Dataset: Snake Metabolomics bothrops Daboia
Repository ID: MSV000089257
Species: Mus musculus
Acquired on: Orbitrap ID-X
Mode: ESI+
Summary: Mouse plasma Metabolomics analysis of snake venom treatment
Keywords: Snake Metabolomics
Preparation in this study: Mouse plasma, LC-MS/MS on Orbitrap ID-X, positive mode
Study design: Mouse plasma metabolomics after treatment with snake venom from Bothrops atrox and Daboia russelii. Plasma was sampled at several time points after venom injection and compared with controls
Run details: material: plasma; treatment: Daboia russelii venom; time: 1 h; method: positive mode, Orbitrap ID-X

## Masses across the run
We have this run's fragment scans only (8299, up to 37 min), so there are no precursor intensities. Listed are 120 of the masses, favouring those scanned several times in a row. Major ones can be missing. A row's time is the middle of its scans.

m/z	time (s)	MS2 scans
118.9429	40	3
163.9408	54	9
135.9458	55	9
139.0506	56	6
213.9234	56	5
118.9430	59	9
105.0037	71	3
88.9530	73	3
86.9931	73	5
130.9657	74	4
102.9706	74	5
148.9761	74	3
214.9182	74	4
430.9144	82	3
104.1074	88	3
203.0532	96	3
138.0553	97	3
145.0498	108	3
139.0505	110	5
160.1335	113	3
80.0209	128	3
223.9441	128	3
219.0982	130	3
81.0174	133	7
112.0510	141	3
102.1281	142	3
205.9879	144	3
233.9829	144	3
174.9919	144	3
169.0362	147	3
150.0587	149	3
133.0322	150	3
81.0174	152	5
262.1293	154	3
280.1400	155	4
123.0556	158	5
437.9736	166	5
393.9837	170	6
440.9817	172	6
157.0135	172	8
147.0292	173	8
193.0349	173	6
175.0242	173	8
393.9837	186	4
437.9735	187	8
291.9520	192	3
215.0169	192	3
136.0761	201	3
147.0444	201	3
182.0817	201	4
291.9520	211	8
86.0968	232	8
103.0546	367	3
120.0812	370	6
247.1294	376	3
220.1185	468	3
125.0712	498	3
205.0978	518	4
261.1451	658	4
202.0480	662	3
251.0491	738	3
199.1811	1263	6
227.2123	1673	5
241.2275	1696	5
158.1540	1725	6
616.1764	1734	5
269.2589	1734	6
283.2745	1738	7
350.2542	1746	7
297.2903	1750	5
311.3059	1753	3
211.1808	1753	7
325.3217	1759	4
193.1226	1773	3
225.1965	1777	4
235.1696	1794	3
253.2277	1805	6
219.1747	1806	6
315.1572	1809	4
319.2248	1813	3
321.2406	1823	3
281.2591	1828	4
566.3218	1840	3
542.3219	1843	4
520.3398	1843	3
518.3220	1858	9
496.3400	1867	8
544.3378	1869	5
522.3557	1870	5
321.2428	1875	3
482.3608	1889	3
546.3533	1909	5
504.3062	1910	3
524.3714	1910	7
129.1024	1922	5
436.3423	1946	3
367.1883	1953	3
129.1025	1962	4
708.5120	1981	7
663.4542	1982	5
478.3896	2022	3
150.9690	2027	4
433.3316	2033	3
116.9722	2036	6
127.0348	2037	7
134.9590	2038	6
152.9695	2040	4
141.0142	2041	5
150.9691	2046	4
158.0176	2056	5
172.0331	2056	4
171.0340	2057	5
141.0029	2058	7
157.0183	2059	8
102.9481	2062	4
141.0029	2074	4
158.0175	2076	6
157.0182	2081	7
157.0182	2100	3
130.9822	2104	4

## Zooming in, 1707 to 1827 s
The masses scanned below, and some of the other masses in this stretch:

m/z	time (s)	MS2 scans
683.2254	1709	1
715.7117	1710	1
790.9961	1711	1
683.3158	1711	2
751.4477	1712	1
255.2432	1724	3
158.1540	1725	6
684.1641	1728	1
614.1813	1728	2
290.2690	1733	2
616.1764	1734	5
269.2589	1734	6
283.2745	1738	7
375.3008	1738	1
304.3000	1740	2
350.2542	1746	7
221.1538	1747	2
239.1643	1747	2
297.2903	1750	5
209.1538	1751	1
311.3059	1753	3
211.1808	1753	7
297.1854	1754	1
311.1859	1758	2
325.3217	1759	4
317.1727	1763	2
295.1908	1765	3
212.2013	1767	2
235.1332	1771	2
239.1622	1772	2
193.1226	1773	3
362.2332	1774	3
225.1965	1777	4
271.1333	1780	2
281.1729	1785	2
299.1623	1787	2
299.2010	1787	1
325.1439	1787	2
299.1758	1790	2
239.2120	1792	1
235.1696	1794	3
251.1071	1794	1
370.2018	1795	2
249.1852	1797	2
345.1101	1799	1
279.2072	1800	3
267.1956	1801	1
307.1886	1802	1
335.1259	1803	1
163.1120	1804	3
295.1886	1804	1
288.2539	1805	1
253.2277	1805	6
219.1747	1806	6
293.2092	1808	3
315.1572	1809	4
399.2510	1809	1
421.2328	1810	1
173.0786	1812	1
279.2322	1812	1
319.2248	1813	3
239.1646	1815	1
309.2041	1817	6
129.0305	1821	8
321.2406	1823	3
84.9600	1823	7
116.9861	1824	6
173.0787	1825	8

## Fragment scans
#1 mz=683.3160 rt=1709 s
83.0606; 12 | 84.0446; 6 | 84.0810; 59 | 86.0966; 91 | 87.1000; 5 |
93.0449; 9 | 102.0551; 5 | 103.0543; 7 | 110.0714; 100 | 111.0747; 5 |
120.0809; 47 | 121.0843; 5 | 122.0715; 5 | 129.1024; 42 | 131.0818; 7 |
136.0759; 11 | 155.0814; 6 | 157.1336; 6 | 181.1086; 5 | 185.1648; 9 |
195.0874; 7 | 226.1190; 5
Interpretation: Unknown.

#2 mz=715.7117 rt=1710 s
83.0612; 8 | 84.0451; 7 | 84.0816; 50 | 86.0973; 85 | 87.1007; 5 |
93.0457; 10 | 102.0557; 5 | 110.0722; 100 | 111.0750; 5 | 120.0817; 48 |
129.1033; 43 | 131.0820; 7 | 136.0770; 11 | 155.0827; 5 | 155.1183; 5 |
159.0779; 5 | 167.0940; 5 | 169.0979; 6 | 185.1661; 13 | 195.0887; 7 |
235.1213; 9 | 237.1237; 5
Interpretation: Formula candidates: C47H91N2O2+ 0.15.

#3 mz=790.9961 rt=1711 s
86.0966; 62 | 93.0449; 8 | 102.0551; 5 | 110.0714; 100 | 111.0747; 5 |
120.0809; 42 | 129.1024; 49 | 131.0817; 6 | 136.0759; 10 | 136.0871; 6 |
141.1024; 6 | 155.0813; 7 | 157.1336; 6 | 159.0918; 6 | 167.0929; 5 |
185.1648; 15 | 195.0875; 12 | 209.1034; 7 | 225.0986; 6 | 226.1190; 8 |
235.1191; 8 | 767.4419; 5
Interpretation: No confident match or formula.

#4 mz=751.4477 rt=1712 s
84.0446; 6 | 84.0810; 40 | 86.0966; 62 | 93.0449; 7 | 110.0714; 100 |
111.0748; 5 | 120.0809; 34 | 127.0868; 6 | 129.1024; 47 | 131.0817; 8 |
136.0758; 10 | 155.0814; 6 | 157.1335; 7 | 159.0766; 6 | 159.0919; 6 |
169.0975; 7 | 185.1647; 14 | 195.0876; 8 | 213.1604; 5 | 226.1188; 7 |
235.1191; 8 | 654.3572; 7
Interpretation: Not annotated.

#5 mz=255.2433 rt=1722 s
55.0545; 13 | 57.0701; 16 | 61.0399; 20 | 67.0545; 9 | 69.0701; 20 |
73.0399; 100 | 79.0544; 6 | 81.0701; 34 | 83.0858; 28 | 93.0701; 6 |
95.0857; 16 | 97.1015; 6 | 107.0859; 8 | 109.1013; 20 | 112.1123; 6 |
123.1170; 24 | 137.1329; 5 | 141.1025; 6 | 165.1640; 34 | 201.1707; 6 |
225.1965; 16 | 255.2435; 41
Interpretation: The ion is C15H31N2O+.
Annotated peaks:
  255.2435 C15H31N2O+ precursor
  225.1965 C13H25N2O+ (loss of C2H6)
  165.1640 C12H21+ (loss of C3H10N2O)
  141.1025 C7H13N2O+ (loss of C8H18)
  137.1329 C10H17+ (loss of C5H14N2O)
  123.1170 C9H15+ (loss of C6H16N2O)
  112.1123 C7H14N+ (loss of C8H17NO)
  109.1013 C8H13+ (loss of C7H18N2O)
  107.0859 C8H11+
  97.1015 C7H13+ (loss of C8H18N2O)
  95.0857 C7H11+ (loss of C8H20N2O)
  93.0701 C7H9+
  83.0858 C6H11+ (loss of C9H20N2O)
  81.0701 C6H9+ (loss of C9H22N2O)
  79.0544 C6H7+
  73.0399 C2H5N2O+ (loss of C13H26)
  69.0701 C5H9+ (loss of C10H22N2O)
  67.0545 C5H7+ (loss of C10H24N2O)
  57.0701 C4H9+ (loss of C11H22N2O)
  55.0545 C4H7+

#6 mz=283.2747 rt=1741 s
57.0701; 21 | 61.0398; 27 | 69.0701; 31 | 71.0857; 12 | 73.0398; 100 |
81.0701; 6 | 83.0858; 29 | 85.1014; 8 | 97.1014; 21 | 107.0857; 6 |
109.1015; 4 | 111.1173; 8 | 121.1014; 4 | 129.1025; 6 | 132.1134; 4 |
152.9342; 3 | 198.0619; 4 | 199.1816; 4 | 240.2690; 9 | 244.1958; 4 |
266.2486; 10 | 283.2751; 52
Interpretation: Ion C17H35N2O+, likely [M+H]+ of C17H34N2O; structure open.
Annotated peaks:
  283.2751 C17H35N2O+ precursor
  266.2486 C17H32NO+ (loss of NH3)
  240.2690 C16H34N+ (loss of HNCO)
  129.1025 C6H13N2O+ (loss of C11H22)
  121.1014 C9H13+
  111.1173 C8H15+ (loss of C9H20N2O)
  109.1015 C8H13+ (loss of C9H22N2O)
  107.0857 C8H11+
  97.1014 C7H13+ (loss of C10H22N2O)
  85.1014 C6H13+ (loss of C11H22N2O)
  83.0858 C6H11+
  81.0701 C6H9+
  73.0398 C2H5N2O+
  71.0857 C5H11+
  69.0701 C5H9+
  57.0701 C4H9+
Chance of each structure for C17H34N2O [M+H]+:
  [(Z)-hexadec-7-enyl]urea, CCCCCCCCC=CCCCCCCNC(N)=O 31%
  not listed 69%

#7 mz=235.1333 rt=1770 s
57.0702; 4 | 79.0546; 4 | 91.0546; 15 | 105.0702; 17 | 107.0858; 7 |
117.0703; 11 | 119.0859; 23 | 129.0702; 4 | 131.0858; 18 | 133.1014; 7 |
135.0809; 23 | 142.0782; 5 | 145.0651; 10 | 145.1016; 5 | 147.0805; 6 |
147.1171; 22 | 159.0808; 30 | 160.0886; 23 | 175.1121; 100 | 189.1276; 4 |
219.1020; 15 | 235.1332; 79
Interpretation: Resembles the [M+H]+ spectrum of Arglabin (C=C1C(=O)OC2C1CCC1(C)OC13CC=C(C)C23, m/z 247.1329); the precursor differs by -C. Likely C14H18O3, observed as [M+H]+. Treat the relationship as a lead only.
Annotated peaks:
  235.1332 C14H19O3+ precursor
  189.1276 C13H17O+ (loss of CH2O2)
  175.1121 C12H15O+ (loss of C2H4O2)
  159.0808 C11H11O+ (loss of C3H8O2)
  147.1171 C11H15+ (loss of C3H4O3)
  147.0805 C10H11O+ (loss of C4H8O2)
  145.1016 C11H13+ (loss of C3H6O3)
  145.0651 C10H9O+ (loss of C4H10O2)
  133.1014 C10H13+ (loss of C4H6O3)
  131.0858 C10H11+ (loss of C4H8O3)
  129.0702 C10H9+ (loss of C4H10O3)
  119.0859 C9H11+ (loss of C5H8O3)
  117.0703 C9H9+ (loss of C5H10O3)
  105.0702 C8H9+ (loss of C6H10O3)
  91.0546 C7H7+ (loss of C7H12O3)
  79.0546 C6H7+ (loss of C8H12O3)

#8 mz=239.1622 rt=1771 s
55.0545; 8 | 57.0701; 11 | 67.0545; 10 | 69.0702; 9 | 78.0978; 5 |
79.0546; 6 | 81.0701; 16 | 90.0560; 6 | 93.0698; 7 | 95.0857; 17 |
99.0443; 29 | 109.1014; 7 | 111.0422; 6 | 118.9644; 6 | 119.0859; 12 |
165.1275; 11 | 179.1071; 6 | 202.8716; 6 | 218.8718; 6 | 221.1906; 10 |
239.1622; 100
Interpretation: Ion C12H24NaO3+, likely [M+Na]+ of C12H24O3; structure open. Likely class: Fatty Acyls.
Annotated peaks:
  239.1622 C12H24NaO3+ precursor
  165.1275 C11H17O+
  119.0859 C9H11+
  111.0422 C4H8NaO2+ (loss of C8H16O)
  109.1014 C8H13+
  99.0443 C5H7O2+
  95.0857 C7H11+
  93.0698 C7H9+
  81.0701 C6H9+
  79.0546 C6H7+
  69.0702 C5H9+ (loss of C7H15NaO3)
  67.0545 C5H7+
  57.0701 C4H9+ (loss of C8H15NaO3)
  55.0545 C4H7+ (loss of C8H17NaO3)
Chance of each structure for C12H24O3 [M+Na]+:
  12-Hydroxy lauric acid, O=C(O)CCCCCCCCCCCO 5%
  3-hydroxylauric acid, CCCCCCCCCC(O)CC(=O)O 4%
  2-hydroxyoctyl butanoate, CCCCCCC(O)COC(=O)CCC 3%
  not listed 88%

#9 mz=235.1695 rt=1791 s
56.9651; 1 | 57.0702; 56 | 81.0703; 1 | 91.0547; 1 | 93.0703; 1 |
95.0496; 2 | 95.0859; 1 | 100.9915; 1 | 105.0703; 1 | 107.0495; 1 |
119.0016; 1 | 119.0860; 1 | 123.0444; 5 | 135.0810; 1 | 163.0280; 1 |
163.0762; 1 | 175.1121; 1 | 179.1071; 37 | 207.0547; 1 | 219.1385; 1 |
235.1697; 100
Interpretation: The ion is C15H23O2+.
Annotated peaks:
  235.1697 C15H23O2+ precursor
  179.1071 C11H15O2+ (loss of C4H8)
  123.0444 C7H7O2+ (loss of C8H16)
  57.0702 C4H9+ (loss of C11H14O2)

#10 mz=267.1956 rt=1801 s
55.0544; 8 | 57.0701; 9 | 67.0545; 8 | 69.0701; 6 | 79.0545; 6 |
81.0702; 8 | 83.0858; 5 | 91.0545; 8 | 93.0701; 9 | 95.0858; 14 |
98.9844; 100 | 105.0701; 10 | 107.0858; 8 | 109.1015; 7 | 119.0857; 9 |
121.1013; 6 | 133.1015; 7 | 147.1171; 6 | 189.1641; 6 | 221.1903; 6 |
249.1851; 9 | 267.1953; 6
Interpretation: The ion is C16H27O3+. Some main peaks are unassigned, so the spectrum may be mixed.

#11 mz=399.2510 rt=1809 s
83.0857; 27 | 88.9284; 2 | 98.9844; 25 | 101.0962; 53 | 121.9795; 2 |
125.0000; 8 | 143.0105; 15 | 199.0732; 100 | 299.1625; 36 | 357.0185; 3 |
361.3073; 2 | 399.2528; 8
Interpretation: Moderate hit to Tri(butoxyethyl)phosphate, CCCCOCCOP(=O)(OCCOCCCC)OCCOCCCC; C18H39O7P as [M+H]+. The formula is firmer than the structure.
Annotated peaks:
  399.2528 C18H40O7P+ precursor
  299.1625 C12H28O6P+ (loss of C6H12O)
  199.0732 C6H16O5P+
  143.0105 C2H8O5P+
  125.0000 C2H6O4P+
  101.0962 C6H13O+
  98.9844 H4O4P+
  83.0857 C6H11+

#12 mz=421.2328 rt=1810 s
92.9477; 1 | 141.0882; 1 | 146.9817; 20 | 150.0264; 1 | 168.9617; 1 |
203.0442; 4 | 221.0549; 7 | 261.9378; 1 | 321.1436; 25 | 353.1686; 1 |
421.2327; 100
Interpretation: Elutes with scan 11, and the two masses fit one molecule, C18H39O7P, as [M+H]+ there and [M+Na]+ here. So this ion is probably C18H39NaO7P+.
Annotated peaks:
  421.2327 C18H39NaO7P+ precursor
  321.1436 C12H27NaO6P+ (loss of C6H12O)
  221.0549 C6H15NaO5P+
  203.0442 C6H13NaO4P+
  146.9817 C2H5NaO4P+
  141.0882 C6H14NaO2+
Chance of each structure for C18H39O7P [M+Na]+:
  Tri(butoxyethyl)phosphate, CCCCOCCOP(=O)(OCCOCCCC)OCCOCCCC 17%
  not listed 83%

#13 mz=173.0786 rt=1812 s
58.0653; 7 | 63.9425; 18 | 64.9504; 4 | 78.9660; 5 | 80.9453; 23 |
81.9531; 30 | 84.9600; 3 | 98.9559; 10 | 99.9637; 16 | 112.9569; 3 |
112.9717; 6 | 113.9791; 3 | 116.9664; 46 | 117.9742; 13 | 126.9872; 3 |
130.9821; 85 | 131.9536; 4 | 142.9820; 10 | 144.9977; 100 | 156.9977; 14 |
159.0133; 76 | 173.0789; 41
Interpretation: Ion formula probably C6H14NaO4+. Some main peaks are unassigned, so the spectrum may be mixed.

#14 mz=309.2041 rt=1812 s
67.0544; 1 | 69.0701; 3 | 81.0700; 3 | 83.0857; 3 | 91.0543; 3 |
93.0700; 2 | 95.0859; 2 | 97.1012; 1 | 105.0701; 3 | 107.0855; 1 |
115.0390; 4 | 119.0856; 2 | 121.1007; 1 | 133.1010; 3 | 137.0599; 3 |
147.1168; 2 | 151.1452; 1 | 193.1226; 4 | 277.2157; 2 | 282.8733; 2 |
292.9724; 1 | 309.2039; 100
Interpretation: Likely 2,2,4-Trimethyl-1,3-pentadienol diisobutyrate, CC(C)C(=O)OCC(C)(C)C(OC(=O)C(C)C)C(C)C (C16H30O4, [M+Na]+). This scan alone may not settle the call.
Annotated peaks:
  309.2039 C16H30NaO4+ precursor
  147.1168 C11H15+
  137.0599 C8H9O2+
  133.1010 C10H13+
  121.1007 C9H13+
  119.0856 C9H11+
  115.0390 C5H7O3+ (loss of C11H23NaO)
  107.0855 C8H11+
  105.0701 C8H9+
  97.1012 C7H13+
  95.0859 C7H11+
  93.0700 C7H9+
  91.0543 C7H7+
  83.0857 C6H11+
  81.0700 C6H9+
  69.0701 C5H9+
  67.0544 C5H7+
Chance of each structure for C16H30O4 [M+Na]+:
  2,2,4-Trimethyl-1,3-pentadienol diisobutyrate, CC(C)C(=O)OCC(C)(C)C(OC(=O)C(C)C)C(C)C 75%
  3-butanoyloxydodecanoic acid, CCCCCCCCCC(CC(=O)O)OC(=O)CCC 4%
  (3-butanoyloxy-2,2,4-trimethylpentyl) butanoate, CCCC(=O)OCC(C)(C)C(OC(=O)CCC)C(C)C 3%
  not listed 18%

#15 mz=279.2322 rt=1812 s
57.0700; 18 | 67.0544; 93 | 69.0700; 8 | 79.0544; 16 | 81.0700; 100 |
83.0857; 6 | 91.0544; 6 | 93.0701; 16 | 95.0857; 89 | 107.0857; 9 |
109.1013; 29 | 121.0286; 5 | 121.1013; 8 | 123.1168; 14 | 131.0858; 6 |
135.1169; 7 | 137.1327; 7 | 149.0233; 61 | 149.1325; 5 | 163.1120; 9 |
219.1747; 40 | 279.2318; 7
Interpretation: The ion is C18H31O2+.
Annotated peaks:
  279.2318 C18H31O2+ precursor
  219.1747 C15H23O+ (loss of C3H8O)
  163.1120 C11H15O+ (loss of C7H16O)
  149.1325 C11H17+ (loss of C7H14O2)
  137.1327 C10H17+ (loss of C8H14O2)
  135.1169 C10H15+ (loss of C8H16O2)
  131.0858 C10H11+
  123.1168 C9H15+ (loss of C9H16O2)
  121.1013 C9H13+ (loss of C9H18O2)
  109.1013 C8H13+ (loss of C10H18O2)
  107.0857 C8H11+ (loss of C10H20O2)
  95.0857 C7H11+ (loss of C11H20O2)
  93.0701 C7H9+ (loss of C11H22O2)
  91.0544 C7H7+ (loss of C11H24O2)
  83.0857 C6H11+ (loss of C12H20O2)
  81.0700 C6H9+ (loss of C12H22O2)
  79.0544 C6H7+
  69.0700 C5H9+
  67.0544 C5H7+
  57.0700 C4H9+

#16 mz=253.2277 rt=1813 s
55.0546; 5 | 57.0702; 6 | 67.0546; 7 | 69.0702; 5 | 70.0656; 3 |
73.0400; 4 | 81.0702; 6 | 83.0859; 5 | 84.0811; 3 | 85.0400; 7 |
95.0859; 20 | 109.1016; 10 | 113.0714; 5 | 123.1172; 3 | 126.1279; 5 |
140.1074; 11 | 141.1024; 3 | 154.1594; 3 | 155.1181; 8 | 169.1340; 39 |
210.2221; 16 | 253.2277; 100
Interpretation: Ion formula probably C15H29N2O+.
Annotated peaks:
  253.2277 C15H29N2O+ precursor
  210.2221 C14H28N+ (loss of HNCO)
  169.1340 C9H17N2O+ (loss of C6H12)
  155.1181 C8H15N2O+ (loss of C7H14)
  154.1594 C10H20N+ (loss of C5H9NO)
  141.1024 C7H13N2O+ (loss of C8H16)
  140.1074 C8H14NO+ (loss of C7H15N)
  126.1279 C8H16N+ (loss of C7H13NO)
  123.1172 C9H15+ (loss of C6H14N2O)
  113.0714 C5H9N2O+ (loss of C10H20)
  109.1016 C8H13+ (loss of C7H16N2O)
  95.0859 C7H11+ (loss of C8H18N2O)
  85.0400 C3H5N2O+ (loss of C12H24)
  84.0811 C5H10N+ (loss of C10H19NO)
  83.0859 C6H11+ (loss of C9H18N2O)
  81.0702 C6H9+ (loss of C9H20N2O)
  73.0400 C2H5N2O+ (loss of C13H24)
  70.0656 C4H8N+ (loss of C11H21NO)
  69.0702 C5H9+ (loss of C10H20N2O)
  67.0546 C5H7+ (loss of C10H22N2O)
  57.0702 C4H9+ (loss of C11H20N2O)
  55.0546 C4H7+ (loss of C11H22N2O)

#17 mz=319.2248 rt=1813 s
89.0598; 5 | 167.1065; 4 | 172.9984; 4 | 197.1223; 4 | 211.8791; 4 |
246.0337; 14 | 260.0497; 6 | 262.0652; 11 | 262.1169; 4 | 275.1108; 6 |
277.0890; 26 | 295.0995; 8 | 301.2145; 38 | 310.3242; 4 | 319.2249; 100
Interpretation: The ion is C18H32NaO3+. This scan alone may not settle the call.

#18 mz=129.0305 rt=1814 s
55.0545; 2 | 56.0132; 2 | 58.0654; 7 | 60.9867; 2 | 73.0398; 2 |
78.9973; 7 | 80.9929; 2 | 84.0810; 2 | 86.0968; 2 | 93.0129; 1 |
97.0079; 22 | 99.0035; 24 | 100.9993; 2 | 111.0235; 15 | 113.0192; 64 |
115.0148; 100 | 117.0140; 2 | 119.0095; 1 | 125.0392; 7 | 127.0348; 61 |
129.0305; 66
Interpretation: Probably not a sample metabolite as such: magnesium adduct ion, MgC6H5N2+.

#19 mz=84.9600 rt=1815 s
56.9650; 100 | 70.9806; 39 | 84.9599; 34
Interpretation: Probably not a sample metabolite as such: calcium adduct ion, CaCHO2+.

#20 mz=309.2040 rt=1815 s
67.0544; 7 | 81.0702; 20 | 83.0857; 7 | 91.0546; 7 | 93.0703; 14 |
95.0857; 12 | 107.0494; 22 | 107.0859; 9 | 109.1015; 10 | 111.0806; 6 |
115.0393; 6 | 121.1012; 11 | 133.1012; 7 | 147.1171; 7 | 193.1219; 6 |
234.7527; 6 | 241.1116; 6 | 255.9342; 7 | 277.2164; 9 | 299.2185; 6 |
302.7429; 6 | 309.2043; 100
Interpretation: [M+Na]+ of C16H30O4; best candidate, uncertain: 2,2,4-Trimethyl-1,3-pentadienol diisobutyrate, CC(C)C(=O)OCC(C)(C)C(OC(=O)C(C)C)C(C)C. This scan alone may not settle the call.
Annotated peaks:
  309.2043 C16H30NaO4+ precursor
  147.1171 C11H15+
  133.1012 C10H13+
  121.1012 C9H13+
  115.0393 C5H7O3+ (loss of C11H23NaO)
  111.0806 C7H11O+ (loss of C9H19NaO3)
  109.1015 C8H13+
  107.0859 C8H11+
  107.0494 C7H7O+
  95.0857 C7H11+
  93.0703 C7H9+
  91.0546 C7H7+
  83.0857 C6H11+
  81.0702 C6H9+
  67.0544 C5H7+
Chance of each structure for C16H30O4 [M+Na]+:
  2,2,4-Trimethyl-1,3-pentadienol diisobutyrate, CC(C)C(=O)OCC(C)(C)C(OC(=O)C(C)C)C(C)C 65%
  3-butanoyloxydodecanoic acid, CCCCCCCCCC(CC(=O)O)OC(=O)CCC 13%
  not listed 22%

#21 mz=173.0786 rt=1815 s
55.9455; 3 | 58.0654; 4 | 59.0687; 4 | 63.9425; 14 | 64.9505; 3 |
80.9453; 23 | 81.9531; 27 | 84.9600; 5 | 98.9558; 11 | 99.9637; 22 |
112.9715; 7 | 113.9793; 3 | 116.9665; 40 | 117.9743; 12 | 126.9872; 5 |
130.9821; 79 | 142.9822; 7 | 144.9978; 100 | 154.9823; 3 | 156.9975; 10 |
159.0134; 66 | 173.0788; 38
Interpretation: Ion formula probably C6H14NaO4+. Some main peaks are unassigned, so the spectrum may be mixed.

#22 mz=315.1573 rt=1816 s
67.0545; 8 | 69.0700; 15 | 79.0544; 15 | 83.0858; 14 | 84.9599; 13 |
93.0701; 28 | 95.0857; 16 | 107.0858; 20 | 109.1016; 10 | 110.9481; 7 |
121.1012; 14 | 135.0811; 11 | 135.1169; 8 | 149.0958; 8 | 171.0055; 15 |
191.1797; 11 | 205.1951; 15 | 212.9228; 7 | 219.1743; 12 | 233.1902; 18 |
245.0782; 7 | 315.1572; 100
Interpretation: Ion C17H24NaO4+, likely [M+Na]+ of C17H24O4; structure open.
Annotated peaks:
  315.1572 C17H24NaO4+ precursor
  245.0782 C12H14NaO4+ (loss of C5H10)
  219.1743 C15H23O+ (loss of C2HNaO3)
  191.1797 C14H23+ (loss of C3HNaO4)
  149.0958 C10H13O+ (loss of C7H11NaO3)
  135.1169 C10H15+ (loss of C7H9NaO4)
  135.0811 C9H11O+ (loss of C8H13NaO3)
  121.1012 C9H13+ (loss of C8H11NaO4)
  109.1016 C8H13+
  107.0858 C8H11+
  95.0857 C7H11+
  93.0701 C7H9+
  83.0858 C6H11+
  79.0544 C6H7+
  69.0700 C5H9+
  67.0545 C5H7+

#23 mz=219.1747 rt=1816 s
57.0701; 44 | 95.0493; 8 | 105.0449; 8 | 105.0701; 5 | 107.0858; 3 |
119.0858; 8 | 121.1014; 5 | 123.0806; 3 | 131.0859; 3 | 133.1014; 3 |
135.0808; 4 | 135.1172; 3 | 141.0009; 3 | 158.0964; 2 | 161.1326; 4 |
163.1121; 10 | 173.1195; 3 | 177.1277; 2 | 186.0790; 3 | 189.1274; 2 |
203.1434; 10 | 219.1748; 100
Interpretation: Ion C15H23O+, likely [M+H]+ of C15H22O; structure open.
Annotated peaks:
  219.1748 C15H23O+ precursor
  203.1434 C14H19O+ (loss of CH4)
  189.1274 C13H17O+ (loss of C2H6)
  177.1277 C12H17O+ (loss of C3H6)
  163.1121 C11H15O+ (loss of C4H8)
  161.1326 C12H17+ (loss of C3H6O)
  135.1172 C10H15+ (loss of C5H8O)
  135.0808 C9H11O+ (loss of C6H12)
  133.1014 C10H13+ (loss of C5H10O)
  131.0859 C10H11+ (loss of C5H12O)
  123.0806 C8H11O+ (loss of C7H12)
  121.1014 C9H13+ (loss of C6H10O)
  119.0858 C9H11+ (loss of C6H12O)
  107.0858 C8H11+ (loss of C7H12O)
  105.0701 C8H9+ (loss of C7H14O)
  95.0493 C6H7O+ (loss of C9H16)
  57.0701 C4H9+ (loss of C11H14O)
Chance of each structure:
  3,5-Di-tert-butylbenzaldehyde, CC(C)(C)c1cc(C=O)cc(C(C)(C)C)c1 as [M+H]+ 14%
  3,5-Di-tert-butyl-4-hydroxybenzyl alcohol, CC(C)(C)c1cc(CO)cc(C(C)(C)C)c1O as [M+H-H2O]+ 3%
  not listed 83%

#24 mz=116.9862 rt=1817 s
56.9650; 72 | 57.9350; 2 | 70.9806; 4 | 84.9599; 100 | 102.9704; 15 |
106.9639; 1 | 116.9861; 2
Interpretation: Reads as inorganic or metal-containing ion.

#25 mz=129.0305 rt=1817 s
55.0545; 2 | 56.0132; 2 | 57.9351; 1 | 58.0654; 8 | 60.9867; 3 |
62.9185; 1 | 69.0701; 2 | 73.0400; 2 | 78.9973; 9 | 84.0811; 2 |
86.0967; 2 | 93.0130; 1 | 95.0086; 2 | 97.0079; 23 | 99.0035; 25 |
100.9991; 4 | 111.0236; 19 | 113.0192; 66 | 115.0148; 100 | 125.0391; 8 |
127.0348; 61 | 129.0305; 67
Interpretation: Probably not a sample metabolite as such: magnesium adduct ion, MgC6H5N2+.

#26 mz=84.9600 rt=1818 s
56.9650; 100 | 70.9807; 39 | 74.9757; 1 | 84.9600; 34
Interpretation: Probably not a sample metabolite as such: calcium adduct ion, CaCHO2+.

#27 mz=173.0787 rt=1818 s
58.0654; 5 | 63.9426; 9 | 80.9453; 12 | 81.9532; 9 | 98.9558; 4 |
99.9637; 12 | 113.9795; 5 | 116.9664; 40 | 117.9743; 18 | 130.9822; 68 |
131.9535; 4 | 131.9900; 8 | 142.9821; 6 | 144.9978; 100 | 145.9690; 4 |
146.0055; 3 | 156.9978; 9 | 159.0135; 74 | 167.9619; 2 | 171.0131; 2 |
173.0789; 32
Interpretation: Ion formula probably C6H14NaO4+. Some main peaks are unassigned, so the spectrum may be mixed.

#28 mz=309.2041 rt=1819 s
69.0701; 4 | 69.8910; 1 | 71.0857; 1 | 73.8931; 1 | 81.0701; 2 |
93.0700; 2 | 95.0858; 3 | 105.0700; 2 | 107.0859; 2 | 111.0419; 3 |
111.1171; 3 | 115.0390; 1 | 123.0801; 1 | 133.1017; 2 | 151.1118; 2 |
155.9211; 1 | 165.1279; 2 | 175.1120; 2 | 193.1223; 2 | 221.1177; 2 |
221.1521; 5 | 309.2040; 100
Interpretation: Likely 2,2,4-Trimethyl-1,3-pentadienol diisobutyrate, CC(C)C(=O)OCC(C)(C)C(OC(=O)C(C)C)C(C)C (C16H30O4, [M+Na]+). Likely class: Carboxylic acids and derivatives.
Annotated peaks:
  309.2040 C16H30NaO4+ precursor
  221.1521 C12H22NaO2+ (loss of C4H8O2)
  165.1279 C11H17O+
  151.1118 C10H15O+
  133.1017 C10H13+
  123.0801 C8H11O+
  115.0390 C5H7O3+ (loss of C11H23NaO)
  111.1171 C8H15+ (loss of C8H15NaO4)
  111.0419 C4H8NaO2+ (loss of C12H22O2)
  107.0859 C8H11+
  105.0700 C8H9+
  95.0858 C7H11+
  93.0700 C7H9+
  81.0701 C6H9+
  71.0857 C5H11+
  69.0701 C5H9+
Chance of each structure for C16H30O4 [M+Na]+:
  2,2,4-Trimethyl-1,3-pentadienol diisobutyrate, CC(C)C(=O)OCC(C)(C)C(OC(=O)C(C)C)C(C)C 82%
  3-butanoyloxydodecanoic acid, CCCCCCCCCC(CC(=O)O)OC(=O)CCC 5%
  not listed 13%

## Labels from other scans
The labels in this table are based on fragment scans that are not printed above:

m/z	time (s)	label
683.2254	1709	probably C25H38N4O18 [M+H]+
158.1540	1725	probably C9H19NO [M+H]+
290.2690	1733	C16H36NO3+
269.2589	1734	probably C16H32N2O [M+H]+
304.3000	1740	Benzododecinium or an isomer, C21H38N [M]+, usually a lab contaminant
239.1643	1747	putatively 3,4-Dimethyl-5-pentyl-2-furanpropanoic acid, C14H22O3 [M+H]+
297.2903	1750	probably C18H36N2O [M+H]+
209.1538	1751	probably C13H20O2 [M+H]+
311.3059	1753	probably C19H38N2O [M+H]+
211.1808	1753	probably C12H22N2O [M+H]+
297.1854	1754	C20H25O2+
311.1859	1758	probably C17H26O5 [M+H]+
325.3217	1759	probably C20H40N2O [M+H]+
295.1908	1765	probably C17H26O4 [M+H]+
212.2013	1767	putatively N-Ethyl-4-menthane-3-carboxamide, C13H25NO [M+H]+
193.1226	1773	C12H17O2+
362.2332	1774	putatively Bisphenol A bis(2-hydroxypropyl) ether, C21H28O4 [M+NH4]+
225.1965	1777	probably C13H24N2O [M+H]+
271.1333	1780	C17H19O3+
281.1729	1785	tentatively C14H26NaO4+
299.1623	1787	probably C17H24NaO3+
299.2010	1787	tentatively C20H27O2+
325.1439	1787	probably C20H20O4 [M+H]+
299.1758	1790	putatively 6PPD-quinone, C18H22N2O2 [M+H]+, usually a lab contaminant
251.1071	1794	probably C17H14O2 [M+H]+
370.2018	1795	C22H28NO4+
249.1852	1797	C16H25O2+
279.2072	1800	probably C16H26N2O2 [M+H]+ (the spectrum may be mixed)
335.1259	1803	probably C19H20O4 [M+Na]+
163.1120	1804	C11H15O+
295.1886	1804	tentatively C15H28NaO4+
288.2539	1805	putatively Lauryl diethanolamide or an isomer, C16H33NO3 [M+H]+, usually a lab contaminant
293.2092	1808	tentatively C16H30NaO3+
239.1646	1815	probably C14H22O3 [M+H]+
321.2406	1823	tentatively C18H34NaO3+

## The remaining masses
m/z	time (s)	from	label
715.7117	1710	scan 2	no label
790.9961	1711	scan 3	no label
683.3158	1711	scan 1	no label
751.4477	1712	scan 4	no label
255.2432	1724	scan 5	C15H31N2O+
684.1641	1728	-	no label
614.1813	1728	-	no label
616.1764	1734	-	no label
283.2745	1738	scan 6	probably C17H34N2O [M+H]+
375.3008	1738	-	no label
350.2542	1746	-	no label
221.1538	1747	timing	probably [M+H-H2O]+ of the molecule that gives 239.1643 (putatively 3,4-Dimethyl-5-pentyl-2-furanpropanoic acid)
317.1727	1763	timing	probably [M+Na]+ of the molecule that gives 295.1908 (C17H26O4)
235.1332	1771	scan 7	probably C14H18O3 [M+H]+
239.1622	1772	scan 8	probably C12H24O3 [M+Na]+
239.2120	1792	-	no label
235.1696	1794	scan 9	C15H23O2+
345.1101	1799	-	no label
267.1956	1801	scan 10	probably C16H27O3+ (the spectrum may be mixed)
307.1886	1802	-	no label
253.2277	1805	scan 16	tentatively C15H29N2O+
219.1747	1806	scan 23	probably C15H22O [M+H]+
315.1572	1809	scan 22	probably C17H24O4 [M+Na]+
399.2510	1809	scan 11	tentatively Tri(butoxyethyl)phosphate or an isomer, C18H39O7P [M+H]+, usually a lab contaminant
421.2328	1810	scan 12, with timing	probably [M+Na]+ of the molecule that gives 399.2510 (tentatively Tri(butoxyethyl)phosphate or an isomer), usually a lab contaminant
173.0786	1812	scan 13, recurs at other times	tentatively C6H14NaO4+ (the spectrum may be mixed) (perhaps background, or a peak's tail)
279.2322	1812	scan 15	C18H31O2+
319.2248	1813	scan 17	probably C18H32NaO3+
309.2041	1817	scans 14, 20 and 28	likely 2,2,4-Trimethyl-1,3-pentadienol diisobutyrate, C16H30O4 [M+Na]+, usually a lab contaminant
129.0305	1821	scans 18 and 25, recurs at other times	probably a magnesium adduct ion (perhaps background, or a peak's tail)
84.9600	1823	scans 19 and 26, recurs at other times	probably a calcium adduct ion (perhaps background, or a peak's tail)
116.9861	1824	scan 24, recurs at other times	probably an inorganic or metal-containing ion (perhaps background, or a peak's tail)
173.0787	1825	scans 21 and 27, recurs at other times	tentatively C6H14NaO4+ (the spectrum may be mixed) (perhaps background, or a peak's tail)

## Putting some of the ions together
- At 1747 s, 2 masses probably come from one molecule, putatively 3,4-Dimethyl-5-pentyl-2-furanpropanoic acid (C14H22O3): 239.1643 [M+H]+ and 221.1538 [M+H-H2O]+.
- At 1765 s, 2 masses probably come from one molecule, C17H26O4: 295.1908 [M+H]+ and 317.1727 [M+Na]+.
- At 1809 s, 2 masses probably come from one molecule, tentatively Tri(butoxyethyl)phosphate or an isomer (C18H39O7P), usually a lab contaminant: 399.2510 [M+H]+ and 421.2328 [M+Na]+.